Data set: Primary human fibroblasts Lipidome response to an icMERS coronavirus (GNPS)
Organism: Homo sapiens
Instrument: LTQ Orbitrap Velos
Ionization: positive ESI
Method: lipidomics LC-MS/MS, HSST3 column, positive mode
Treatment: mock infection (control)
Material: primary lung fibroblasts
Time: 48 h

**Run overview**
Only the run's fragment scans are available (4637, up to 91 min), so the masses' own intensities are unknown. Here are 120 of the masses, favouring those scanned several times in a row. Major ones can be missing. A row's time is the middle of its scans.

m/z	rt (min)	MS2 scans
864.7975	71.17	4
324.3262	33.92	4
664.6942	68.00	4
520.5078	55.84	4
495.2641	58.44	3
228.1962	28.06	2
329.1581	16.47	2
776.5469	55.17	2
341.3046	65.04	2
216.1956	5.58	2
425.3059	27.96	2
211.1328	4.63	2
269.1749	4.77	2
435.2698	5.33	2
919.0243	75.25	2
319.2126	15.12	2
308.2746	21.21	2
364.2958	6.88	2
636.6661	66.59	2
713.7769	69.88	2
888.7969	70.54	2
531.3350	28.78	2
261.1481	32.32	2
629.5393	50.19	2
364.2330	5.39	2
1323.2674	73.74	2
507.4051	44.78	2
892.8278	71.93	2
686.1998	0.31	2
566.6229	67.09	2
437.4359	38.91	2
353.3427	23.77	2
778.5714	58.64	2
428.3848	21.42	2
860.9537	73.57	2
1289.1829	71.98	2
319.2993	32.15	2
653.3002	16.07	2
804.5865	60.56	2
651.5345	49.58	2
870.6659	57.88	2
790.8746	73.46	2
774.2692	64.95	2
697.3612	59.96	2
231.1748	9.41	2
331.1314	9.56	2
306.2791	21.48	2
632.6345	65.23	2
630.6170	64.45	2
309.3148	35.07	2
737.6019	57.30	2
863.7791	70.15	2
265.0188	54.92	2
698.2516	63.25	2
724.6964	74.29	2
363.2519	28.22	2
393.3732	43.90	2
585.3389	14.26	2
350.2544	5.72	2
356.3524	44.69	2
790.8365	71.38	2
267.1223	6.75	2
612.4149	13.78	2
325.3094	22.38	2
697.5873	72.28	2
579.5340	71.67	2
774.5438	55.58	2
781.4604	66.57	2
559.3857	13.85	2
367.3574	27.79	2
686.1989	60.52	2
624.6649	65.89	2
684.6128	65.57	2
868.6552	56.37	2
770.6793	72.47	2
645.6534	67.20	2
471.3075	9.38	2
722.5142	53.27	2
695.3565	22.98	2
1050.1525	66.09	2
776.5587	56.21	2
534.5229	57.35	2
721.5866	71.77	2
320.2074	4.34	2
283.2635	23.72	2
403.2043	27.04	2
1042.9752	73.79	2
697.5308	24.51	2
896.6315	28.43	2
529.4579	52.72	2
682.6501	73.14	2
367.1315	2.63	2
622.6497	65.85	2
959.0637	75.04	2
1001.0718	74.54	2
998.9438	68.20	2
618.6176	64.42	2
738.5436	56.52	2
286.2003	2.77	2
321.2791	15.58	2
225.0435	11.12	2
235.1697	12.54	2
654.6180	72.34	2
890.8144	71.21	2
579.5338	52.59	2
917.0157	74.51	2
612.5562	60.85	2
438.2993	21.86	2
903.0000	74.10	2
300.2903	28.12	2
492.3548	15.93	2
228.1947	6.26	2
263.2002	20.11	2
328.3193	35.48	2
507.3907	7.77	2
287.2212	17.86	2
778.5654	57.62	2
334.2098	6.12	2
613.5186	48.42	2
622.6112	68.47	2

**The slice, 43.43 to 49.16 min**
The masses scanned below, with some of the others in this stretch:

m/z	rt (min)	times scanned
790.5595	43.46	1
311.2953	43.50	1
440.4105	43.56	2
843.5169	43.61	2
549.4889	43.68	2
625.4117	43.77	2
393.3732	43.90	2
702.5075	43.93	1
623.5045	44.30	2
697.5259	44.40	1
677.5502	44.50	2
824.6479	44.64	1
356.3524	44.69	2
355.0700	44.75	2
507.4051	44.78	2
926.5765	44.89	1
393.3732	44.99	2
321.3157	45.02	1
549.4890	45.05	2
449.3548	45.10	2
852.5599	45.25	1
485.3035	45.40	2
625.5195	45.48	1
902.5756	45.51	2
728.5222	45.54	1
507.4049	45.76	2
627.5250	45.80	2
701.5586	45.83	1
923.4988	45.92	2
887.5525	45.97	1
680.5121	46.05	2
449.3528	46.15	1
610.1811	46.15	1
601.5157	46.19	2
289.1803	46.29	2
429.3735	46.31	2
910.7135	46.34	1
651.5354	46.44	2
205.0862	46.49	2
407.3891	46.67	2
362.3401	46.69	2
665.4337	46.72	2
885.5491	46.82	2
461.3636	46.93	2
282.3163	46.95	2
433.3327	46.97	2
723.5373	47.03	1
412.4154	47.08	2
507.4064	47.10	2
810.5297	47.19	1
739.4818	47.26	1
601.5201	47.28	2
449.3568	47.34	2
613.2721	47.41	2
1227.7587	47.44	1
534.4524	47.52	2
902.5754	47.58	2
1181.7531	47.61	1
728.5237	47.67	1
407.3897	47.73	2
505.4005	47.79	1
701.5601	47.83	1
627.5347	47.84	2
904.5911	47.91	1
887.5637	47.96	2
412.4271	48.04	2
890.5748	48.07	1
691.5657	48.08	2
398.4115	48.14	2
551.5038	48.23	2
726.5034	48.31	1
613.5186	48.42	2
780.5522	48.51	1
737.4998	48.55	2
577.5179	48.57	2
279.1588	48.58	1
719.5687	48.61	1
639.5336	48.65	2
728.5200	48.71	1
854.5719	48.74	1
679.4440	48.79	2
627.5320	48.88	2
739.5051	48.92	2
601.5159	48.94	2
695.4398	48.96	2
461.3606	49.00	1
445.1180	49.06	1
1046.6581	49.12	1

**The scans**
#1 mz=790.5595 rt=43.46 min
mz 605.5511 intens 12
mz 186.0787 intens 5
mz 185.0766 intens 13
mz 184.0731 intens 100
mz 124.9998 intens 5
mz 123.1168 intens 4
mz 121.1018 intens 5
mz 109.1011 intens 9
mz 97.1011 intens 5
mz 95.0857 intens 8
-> Likely formula C42H80NO10P ([M+H]+, ion C42H81NO10P+). Likely class: Glycerophospholipids.
Assigned peaks:
m/z 605.5511 C39H73O4+ (C3H8NO6P lost)
m/z 184.0731 C5H15NO4P+
m/z 124.9998 C2H6O4P+
m/z 121.1018 C9H13+
m/z 109.1011 C8H13+
m/z 97.1011 C7H13+
m/z 95.0857 C7H11+

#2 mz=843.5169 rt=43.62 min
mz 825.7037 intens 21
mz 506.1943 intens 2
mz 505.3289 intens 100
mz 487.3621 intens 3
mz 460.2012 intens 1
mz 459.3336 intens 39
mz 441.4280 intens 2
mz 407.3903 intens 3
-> Best ion formula, uncertain: C46H77NaO10P+.

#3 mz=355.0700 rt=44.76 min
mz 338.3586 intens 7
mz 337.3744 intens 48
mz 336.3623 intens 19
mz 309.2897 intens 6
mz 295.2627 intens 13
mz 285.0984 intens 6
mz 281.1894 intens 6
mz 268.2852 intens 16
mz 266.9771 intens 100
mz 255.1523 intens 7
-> Reads as siloxane background ion. A better scan would help confirm this.

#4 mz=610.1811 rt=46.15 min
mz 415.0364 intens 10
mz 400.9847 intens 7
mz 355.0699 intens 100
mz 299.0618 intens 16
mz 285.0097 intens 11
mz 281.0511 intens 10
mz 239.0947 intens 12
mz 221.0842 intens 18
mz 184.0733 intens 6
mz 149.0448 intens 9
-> Reads as siloxane background ion.

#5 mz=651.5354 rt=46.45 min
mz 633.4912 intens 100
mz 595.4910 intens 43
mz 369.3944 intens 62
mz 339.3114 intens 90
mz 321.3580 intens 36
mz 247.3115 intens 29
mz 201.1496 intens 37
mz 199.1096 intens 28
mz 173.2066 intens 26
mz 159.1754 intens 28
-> Best ion formula, uncertain: C43H71O4+. A better scan would help confirm this.

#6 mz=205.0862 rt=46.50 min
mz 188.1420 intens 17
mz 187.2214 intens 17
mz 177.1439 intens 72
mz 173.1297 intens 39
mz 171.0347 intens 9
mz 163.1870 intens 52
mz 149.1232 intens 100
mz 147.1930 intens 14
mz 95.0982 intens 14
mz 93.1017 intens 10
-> Best ion formula, uncertain: C12H13O3+. A better scan would help confirm this. Some main peaks are unassigned, so the spectrum may be mixed.

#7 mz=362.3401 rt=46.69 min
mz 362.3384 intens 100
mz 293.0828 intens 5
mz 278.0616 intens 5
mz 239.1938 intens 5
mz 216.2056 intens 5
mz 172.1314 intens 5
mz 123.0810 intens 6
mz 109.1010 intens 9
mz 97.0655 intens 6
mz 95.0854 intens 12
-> Best ion formula, uncertain: C24H44NO+. A better scan would help confirm this.

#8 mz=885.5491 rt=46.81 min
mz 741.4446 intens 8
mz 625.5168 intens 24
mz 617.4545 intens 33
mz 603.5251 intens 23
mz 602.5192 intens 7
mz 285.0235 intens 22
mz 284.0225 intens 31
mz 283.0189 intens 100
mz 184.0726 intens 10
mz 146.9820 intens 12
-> Best ion formula, uncertain: C47H82O13P+.
Assigned peaks:
m/z 617.4545 C34H66O7P+

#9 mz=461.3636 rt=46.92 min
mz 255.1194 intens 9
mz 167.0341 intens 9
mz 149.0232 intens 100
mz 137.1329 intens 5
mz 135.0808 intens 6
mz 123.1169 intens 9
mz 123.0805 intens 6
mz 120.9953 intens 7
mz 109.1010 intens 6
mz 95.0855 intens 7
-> Likely formula C29H48O4 ([M+H]+, ion C29H49O4+). Likely class: Benzene and substituted derivatives.
Assigned peaks:
m/z 167.0341 C8H7O4+
m/z 149.0232 C8H5O3+
m/z 137.1329 C10H17+
m/z 135.0808 C9H11O+
m/z 123.1169 C9H15+
m/z 123.0805 C8H11O+
m/z 109.1010 C8H13+
m/z 95.0855 C7H11+
Candidates for C29H48O4 [M+H]+, with the chance of each:
1-O-decyl 2-O-undecyl benzene-1,2-dicarboxylate, CCCCCCCCCCCOC(=O)c1ccccc1C(=O)OCCCCCCCCCC 0.11
2-henicosoxycarbonylbenzoic acid, CCCCCCCCCCCCCCCCCCCCCOC(=O)c1ccccc1C(=O)O 0.03
not listed 0.86

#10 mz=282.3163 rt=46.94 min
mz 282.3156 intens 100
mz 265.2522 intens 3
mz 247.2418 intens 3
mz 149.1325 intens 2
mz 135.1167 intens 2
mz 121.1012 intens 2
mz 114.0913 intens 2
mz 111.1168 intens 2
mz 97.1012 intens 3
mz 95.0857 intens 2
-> Best ion formula, uncertain: C19H40N+. A better scan would help confirm this.

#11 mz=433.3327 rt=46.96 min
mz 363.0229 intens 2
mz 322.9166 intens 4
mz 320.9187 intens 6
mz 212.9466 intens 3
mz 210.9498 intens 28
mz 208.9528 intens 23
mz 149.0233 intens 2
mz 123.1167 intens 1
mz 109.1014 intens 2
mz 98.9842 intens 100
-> Best ion formula, uncertain: C27H45O4+. A better scan would help confirm this. Some main peaks are unassigned, so the spectrum may be mixed.

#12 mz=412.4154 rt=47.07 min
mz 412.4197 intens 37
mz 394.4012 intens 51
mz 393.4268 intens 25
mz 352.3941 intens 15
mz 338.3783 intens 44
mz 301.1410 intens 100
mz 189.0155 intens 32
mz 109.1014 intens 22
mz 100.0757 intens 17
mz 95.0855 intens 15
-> Likely formula C26H53NO2 ([M+H]+, ion C26H54NO2+).
Assigned peaks:
m/z 412.4197 C26H54NO2+ (precursor)
m/z 394.4012 C26H52NO+ (H2O lost)
m/z 352.3941 C24H50N+ (C2H4O2 lost)
m/z 338.3783 C23H48N+ (C3H6O2 lost)
m/z 109.1014 C8H13+
m/z 100.0757 C5H10NO+
m/z 95.0855 C7H11+

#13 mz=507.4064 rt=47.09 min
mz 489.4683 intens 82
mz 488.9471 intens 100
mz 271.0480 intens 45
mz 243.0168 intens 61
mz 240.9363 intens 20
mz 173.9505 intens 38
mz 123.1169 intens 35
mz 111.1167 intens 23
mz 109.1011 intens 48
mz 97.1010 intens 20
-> Low-mass fragments fit 111.1167 C8H15+, 97.1010 C7H13+.

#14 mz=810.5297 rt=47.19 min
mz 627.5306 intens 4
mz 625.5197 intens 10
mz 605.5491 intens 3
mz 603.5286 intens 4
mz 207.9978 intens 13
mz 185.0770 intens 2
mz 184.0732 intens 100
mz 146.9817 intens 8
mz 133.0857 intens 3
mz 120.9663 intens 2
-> Likely formula C44H76NO10P ([M+H]+, ion C44H77NO10P+). Likely class: Glycerophospholipids.
Assigned peaks:
m/z 184.0732 C5H15NO4P+

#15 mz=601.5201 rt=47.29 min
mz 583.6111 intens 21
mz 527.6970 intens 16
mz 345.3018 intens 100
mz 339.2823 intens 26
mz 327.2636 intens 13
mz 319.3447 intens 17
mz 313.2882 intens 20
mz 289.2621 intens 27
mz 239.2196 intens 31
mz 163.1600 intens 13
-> The ion is C39H69O4+. A better scan would help confirm this.

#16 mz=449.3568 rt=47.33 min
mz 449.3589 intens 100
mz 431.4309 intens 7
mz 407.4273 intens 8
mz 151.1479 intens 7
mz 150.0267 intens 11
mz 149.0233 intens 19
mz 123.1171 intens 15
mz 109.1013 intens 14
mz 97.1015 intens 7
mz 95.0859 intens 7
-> Low-mass fragments fit 97.1015 C7H13+.

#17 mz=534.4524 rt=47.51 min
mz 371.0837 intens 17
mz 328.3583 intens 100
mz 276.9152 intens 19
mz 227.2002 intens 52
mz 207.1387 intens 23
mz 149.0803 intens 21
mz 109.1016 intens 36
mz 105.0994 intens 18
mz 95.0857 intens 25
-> Best ion formula, uncertain: C33H60NO4+. A better scan would help confirm this.
Assigned peaks:
m/z 328.3583 C21H46NO+
m/z 227.2002 C14H27O2+
m/z 207.1387 C13H19O2+
m/z 149.0803 C6H13O4+
m/z 109.1016 C8H13+
m/z 95.0857 C7H11+

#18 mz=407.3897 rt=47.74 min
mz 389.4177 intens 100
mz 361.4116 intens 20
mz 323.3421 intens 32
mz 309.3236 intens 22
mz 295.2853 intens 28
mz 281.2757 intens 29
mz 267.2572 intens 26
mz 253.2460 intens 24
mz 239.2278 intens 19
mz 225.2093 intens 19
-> The ion is C27H51O2+. A better scan would help confirm this. Some main peaks are unassigned, so the spectrum may be mixed.

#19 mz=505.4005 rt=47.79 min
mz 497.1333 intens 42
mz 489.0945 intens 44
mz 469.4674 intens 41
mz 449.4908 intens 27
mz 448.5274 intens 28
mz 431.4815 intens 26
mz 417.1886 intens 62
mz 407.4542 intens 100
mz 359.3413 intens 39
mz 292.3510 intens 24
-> Neutral losses: C6H10O4 to 359.3413.

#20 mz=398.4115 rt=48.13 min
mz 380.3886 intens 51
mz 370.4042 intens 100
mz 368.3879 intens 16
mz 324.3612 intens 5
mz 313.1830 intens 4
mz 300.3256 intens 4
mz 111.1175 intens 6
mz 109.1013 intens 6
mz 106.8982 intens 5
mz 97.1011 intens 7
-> Low-mass fragments fit 111.1175 C8H15+, 97.1011 C7H13+.

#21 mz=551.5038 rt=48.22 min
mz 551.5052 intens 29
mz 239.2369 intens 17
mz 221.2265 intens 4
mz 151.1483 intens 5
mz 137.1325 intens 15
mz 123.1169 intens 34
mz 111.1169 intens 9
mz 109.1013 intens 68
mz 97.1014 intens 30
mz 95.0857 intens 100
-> The ion is C35H67O4+. Likely class: Glycerolipids.
Assigned peaks:
m/z 551.5052 C35H67O4+ (precursor)
m/z 239.2369 C16H31O+
m/z 151.1483 C11H19+
m/z 137.1325 C10H17+
m/z 123.1169 C9H15+
m/z 111.1169 C8H15+
m/z 109.1013 C8H13+
m/z 97.1014 C7H13+
m/z 95.0857 C7H11+

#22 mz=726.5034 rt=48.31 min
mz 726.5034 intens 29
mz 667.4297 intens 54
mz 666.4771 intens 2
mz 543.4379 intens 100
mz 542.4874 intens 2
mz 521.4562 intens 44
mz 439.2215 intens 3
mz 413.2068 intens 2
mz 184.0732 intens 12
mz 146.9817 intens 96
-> Likely formula C38H74NO8P ([M+Na]+, ion C38H74NNaO8P+). Likely class: Glycerophospholipids.
Assigned peaks:
m/z 726.5034 C38H74NNaO8P+ (precursor)
m/z 667.4297 C35H65NaO8P+ (C3H9N lost)
m/z 146.9817 C2H5NaO4P+

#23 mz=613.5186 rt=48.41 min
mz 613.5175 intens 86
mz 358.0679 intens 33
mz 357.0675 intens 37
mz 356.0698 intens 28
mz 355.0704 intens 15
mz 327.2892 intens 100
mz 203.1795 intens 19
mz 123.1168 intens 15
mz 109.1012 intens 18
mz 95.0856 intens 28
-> Best ion formula, uncertain: C40H69O4+.
Assigned peaks:
m/z 613.5175 C40H69O4+ (precursor)
m/z 327.2892 C20H39O3+
m/z 203.1795 C15H23+
m/z 123.1168 C9H15+
m/z 109.1012 C8H13+
m/z 95.0856 C7H11+

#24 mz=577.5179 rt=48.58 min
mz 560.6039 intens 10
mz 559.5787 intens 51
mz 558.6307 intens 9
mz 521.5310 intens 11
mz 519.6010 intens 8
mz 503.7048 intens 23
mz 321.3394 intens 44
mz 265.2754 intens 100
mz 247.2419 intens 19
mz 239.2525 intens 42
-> Best ion formula, uncertain: C37H69O4+. A better scan would help confirm this.

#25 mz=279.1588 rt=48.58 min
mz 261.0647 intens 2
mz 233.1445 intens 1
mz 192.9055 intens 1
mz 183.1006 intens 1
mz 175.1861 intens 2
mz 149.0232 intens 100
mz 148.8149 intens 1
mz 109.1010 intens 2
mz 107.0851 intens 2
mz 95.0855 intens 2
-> [M+H]+ of C16H22O4; a weak lead is Dibutyl phthalate, CCCCOC(=O)c1ccccc1C(=O)OCCCC or something close to it. Likely class: Benzene and substituted derivatives.
Assigned peaks:
m/z 149.0232 C8H5O3+ (C8H18O lost)

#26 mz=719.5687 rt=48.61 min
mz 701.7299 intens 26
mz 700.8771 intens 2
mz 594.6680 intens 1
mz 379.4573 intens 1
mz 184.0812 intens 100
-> Best ion formula, uncertain: C39H80N2O7P+. A better scan would help confirm this.

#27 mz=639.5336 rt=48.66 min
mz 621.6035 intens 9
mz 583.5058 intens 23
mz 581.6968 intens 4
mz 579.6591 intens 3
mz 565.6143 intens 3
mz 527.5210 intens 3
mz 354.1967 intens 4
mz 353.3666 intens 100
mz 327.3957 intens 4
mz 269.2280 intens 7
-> The ion is C42H71O4+. A better scan would help confirm this. Some main peaks are unassigned, so the spectrum may be mixed.

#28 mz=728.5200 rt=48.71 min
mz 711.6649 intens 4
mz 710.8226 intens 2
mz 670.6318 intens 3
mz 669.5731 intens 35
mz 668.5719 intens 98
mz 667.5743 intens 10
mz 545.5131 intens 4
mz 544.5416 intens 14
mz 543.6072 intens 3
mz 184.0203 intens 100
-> Best ion formula, uncertain: C40H75NO8P+. A better scan would help confirm this. Some main peaks are unassigned, so the spectrum may be mixed.

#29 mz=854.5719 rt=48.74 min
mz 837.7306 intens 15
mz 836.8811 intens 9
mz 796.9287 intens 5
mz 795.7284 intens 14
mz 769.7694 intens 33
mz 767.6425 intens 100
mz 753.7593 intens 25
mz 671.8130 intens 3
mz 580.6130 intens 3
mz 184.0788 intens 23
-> Best ion formula, uncertain: C50H81NO8P+. Some main peaks are unassigned, so the spectrum may be mixed.

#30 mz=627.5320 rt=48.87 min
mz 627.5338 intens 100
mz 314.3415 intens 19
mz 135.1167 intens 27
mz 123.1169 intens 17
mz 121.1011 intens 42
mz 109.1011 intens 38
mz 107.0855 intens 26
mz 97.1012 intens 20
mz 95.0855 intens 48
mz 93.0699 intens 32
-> Best ion formula, uncertain: C41H71O4+.
Assigned peaks:
m/z 627.5338 C41H71O4+ (precursor)
m/z 135.1167 C10H15+
m/z 123.1169 C9H15+
m/z 121.1011 C9H13+
m/z 109.1011 C8H13+
m/z 107.0855 C8H11+
m/z 97.1012 C7H13+
m/z 95.0855 C7H11+
m/z 93.0699 C7H9+

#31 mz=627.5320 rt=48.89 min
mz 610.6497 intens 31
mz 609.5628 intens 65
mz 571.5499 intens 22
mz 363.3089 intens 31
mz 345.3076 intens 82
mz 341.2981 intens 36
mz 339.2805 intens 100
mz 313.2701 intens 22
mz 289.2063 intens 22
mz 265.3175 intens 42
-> Best ion formula, uncertain: C41H71O4+. A better scan would help confirm this. Some main peaks are unassigned, so the spectrum may be mixed.

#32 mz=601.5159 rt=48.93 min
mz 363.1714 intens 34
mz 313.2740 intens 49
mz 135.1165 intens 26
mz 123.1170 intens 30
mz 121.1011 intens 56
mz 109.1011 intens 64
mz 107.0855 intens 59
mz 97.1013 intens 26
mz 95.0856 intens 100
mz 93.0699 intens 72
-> Best ion formula, uncertain: C39H69O4+.
Assigned peaks:
m/z 313.2740 C19H37O3+
m/z 135.1165 C10H15+
m/z 123.1170 C9H15+
m/z 121.1011 C9H13+
m/z 109.1011 C8H13+
m/z 107.0855 C8H11+
m/z 97.1013 C7H13+
m/z 95.0856 C7H11+
m/z 93.0699 C7H9+

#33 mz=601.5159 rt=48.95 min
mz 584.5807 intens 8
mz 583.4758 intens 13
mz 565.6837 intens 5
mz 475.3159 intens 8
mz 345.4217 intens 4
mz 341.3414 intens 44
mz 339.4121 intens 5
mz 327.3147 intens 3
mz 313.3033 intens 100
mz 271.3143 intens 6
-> Best ion formula, uncertain: C39H69O4+. A better scan would help confirm this. Some main peaks are unassigned, so the spectrum may be mixed.

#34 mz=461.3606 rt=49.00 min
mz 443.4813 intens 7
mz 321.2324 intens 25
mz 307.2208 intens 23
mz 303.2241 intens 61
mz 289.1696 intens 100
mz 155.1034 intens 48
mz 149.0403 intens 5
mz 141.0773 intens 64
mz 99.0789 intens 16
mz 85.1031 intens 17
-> Best ion formula, uncertain: C29H49O4+. A better scan would help confirm this. Some main peaks are unassigned, so the spectrum may be mixed.

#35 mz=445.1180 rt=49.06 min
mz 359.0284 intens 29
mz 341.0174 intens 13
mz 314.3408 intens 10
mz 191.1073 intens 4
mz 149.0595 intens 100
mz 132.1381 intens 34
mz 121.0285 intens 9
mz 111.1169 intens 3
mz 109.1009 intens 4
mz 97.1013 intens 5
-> Reads as siloxane background ion.

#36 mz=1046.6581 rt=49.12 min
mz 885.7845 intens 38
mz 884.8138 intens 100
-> Best ion formula, uncertain: C52H97NNaO18+. A better scan would help confirm this.

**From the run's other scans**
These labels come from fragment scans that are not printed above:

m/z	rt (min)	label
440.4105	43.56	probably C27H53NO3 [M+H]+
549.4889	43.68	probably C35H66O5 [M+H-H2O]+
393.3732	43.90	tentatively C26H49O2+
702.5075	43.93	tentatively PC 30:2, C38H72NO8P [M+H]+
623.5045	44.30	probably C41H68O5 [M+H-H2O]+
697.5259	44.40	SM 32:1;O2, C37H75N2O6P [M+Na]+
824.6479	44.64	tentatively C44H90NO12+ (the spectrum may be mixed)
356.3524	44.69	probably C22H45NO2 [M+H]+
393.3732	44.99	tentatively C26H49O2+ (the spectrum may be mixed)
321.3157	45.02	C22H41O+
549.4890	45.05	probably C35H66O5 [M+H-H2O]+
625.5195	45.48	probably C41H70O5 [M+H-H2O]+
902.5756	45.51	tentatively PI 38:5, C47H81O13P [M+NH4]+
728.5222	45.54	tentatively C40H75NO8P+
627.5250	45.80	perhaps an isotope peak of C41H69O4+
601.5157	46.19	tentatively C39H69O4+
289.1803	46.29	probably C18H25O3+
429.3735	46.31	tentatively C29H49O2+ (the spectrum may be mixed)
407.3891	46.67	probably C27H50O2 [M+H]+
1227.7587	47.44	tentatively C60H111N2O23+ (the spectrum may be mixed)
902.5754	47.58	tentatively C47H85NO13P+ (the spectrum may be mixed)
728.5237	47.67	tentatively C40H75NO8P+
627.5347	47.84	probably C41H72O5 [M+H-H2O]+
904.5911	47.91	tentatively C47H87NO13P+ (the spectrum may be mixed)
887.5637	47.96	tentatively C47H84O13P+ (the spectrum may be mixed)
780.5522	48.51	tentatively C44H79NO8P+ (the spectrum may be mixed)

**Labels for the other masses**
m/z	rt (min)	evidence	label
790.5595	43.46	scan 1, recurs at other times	probably C42H80NO10P [M+H]+ (perhaps background, or a peak's tail)
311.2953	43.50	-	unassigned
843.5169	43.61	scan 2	tentatively C46H77NaO10P+
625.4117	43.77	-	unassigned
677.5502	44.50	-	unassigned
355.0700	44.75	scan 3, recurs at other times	probably a siloxane background ion (perhaps background, or a peak's tail)
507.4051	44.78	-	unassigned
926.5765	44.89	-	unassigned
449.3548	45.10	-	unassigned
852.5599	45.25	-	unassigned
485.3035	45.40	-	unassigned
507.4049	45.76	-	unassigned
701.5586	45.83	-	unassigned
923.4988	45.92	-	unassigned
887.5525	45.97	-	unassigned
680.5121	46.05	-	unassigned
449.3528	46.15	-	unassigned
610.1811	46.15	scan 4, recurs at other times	probably a siloxane background ion (perhaps background, or a peak's tail)
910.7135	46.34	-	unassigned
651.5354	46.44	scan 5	tentatively C43H71O4+
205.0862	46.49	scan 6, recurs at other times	tentatively C12H13O3+ (the spectrum may be mixed) (perhaps background, or a peak's tail)
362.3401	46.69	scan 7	tentatively C24H44NO+
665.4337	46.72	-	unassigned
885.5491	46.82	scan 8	tentatively C47H82O13P+
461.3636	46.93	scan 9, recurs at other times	probably C29H48O4 [M+H]+ (perhaps background, or a peak's tail)
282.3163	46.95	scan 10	tentatively C19H40N+
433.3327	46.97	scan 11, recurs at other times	tentatively C27H45O4+ (the spectrum may be mixed) (perhaps background, or a peak's tail)
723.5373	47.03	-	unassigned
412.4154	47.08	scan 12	probably C26H53NO2 [M+H]+
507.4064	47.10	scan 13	unassigned
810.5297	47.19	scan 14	probably C44H76NO10P [M+H]+
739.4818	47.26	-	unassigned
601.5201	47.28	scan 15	probably C39H69O4+
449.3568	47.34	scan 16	unassigned
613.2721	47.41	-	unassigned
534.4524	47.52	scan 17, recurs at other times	tentatively C33H60NO4+ (perhaps background, or a peak's tail)
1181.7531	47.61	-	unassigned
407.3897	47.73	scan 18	probably C27H51O2+ (the spectrum may be mixed)
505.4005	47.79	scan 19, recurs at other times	unassigned (perhaps background, or a peak's tail)
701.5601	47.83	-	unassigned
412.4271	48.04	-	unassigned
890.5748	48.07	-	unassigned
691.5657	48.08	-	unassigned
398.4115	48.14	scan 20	unassigned
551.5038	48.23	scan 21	C35H67O4+
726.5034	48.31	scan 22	probably C38H74NO8P [M+Na]+
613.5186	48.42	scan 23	tentatively C40H69O4+
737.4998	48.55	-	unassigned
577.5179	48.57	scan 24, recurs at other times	tentatively C37H69O4+ (perhaps background, or a peak's tail)
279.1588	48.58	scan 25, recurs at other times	tentatively Dibutyl phthalate or an isomer, C16H22O4 [M+H]+, usually a lab contaminant (perhaps background, or a peak's tail)
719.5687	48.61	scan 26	tentatively C39H80N2O7P+
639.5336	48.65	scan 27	probably C42H71O4+ (the spectrum may be mixed)
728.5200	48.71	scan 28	tentatively C40H75NO8P+ (the spectrum may be mixed)
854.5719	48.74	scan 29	tentatively C50H81NO8P+ (the spectrum may be mixed)
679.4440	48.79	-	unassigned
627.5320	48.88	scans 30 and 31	tentatively C41H71O4+
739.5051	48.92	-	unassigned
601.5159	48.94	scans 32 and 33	tentatively C39H69O4+
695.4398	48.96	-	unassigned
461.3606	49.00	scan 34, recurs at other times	tentatively C29H49O4+ (the spectrum may be mixed) (perhaps background, or a peak's tail)
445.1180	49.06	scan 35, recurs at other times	probably a siloxane background ion (perhaps background, or a peak's tail)
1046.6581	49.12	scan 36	tentatively C52H97NNaO18+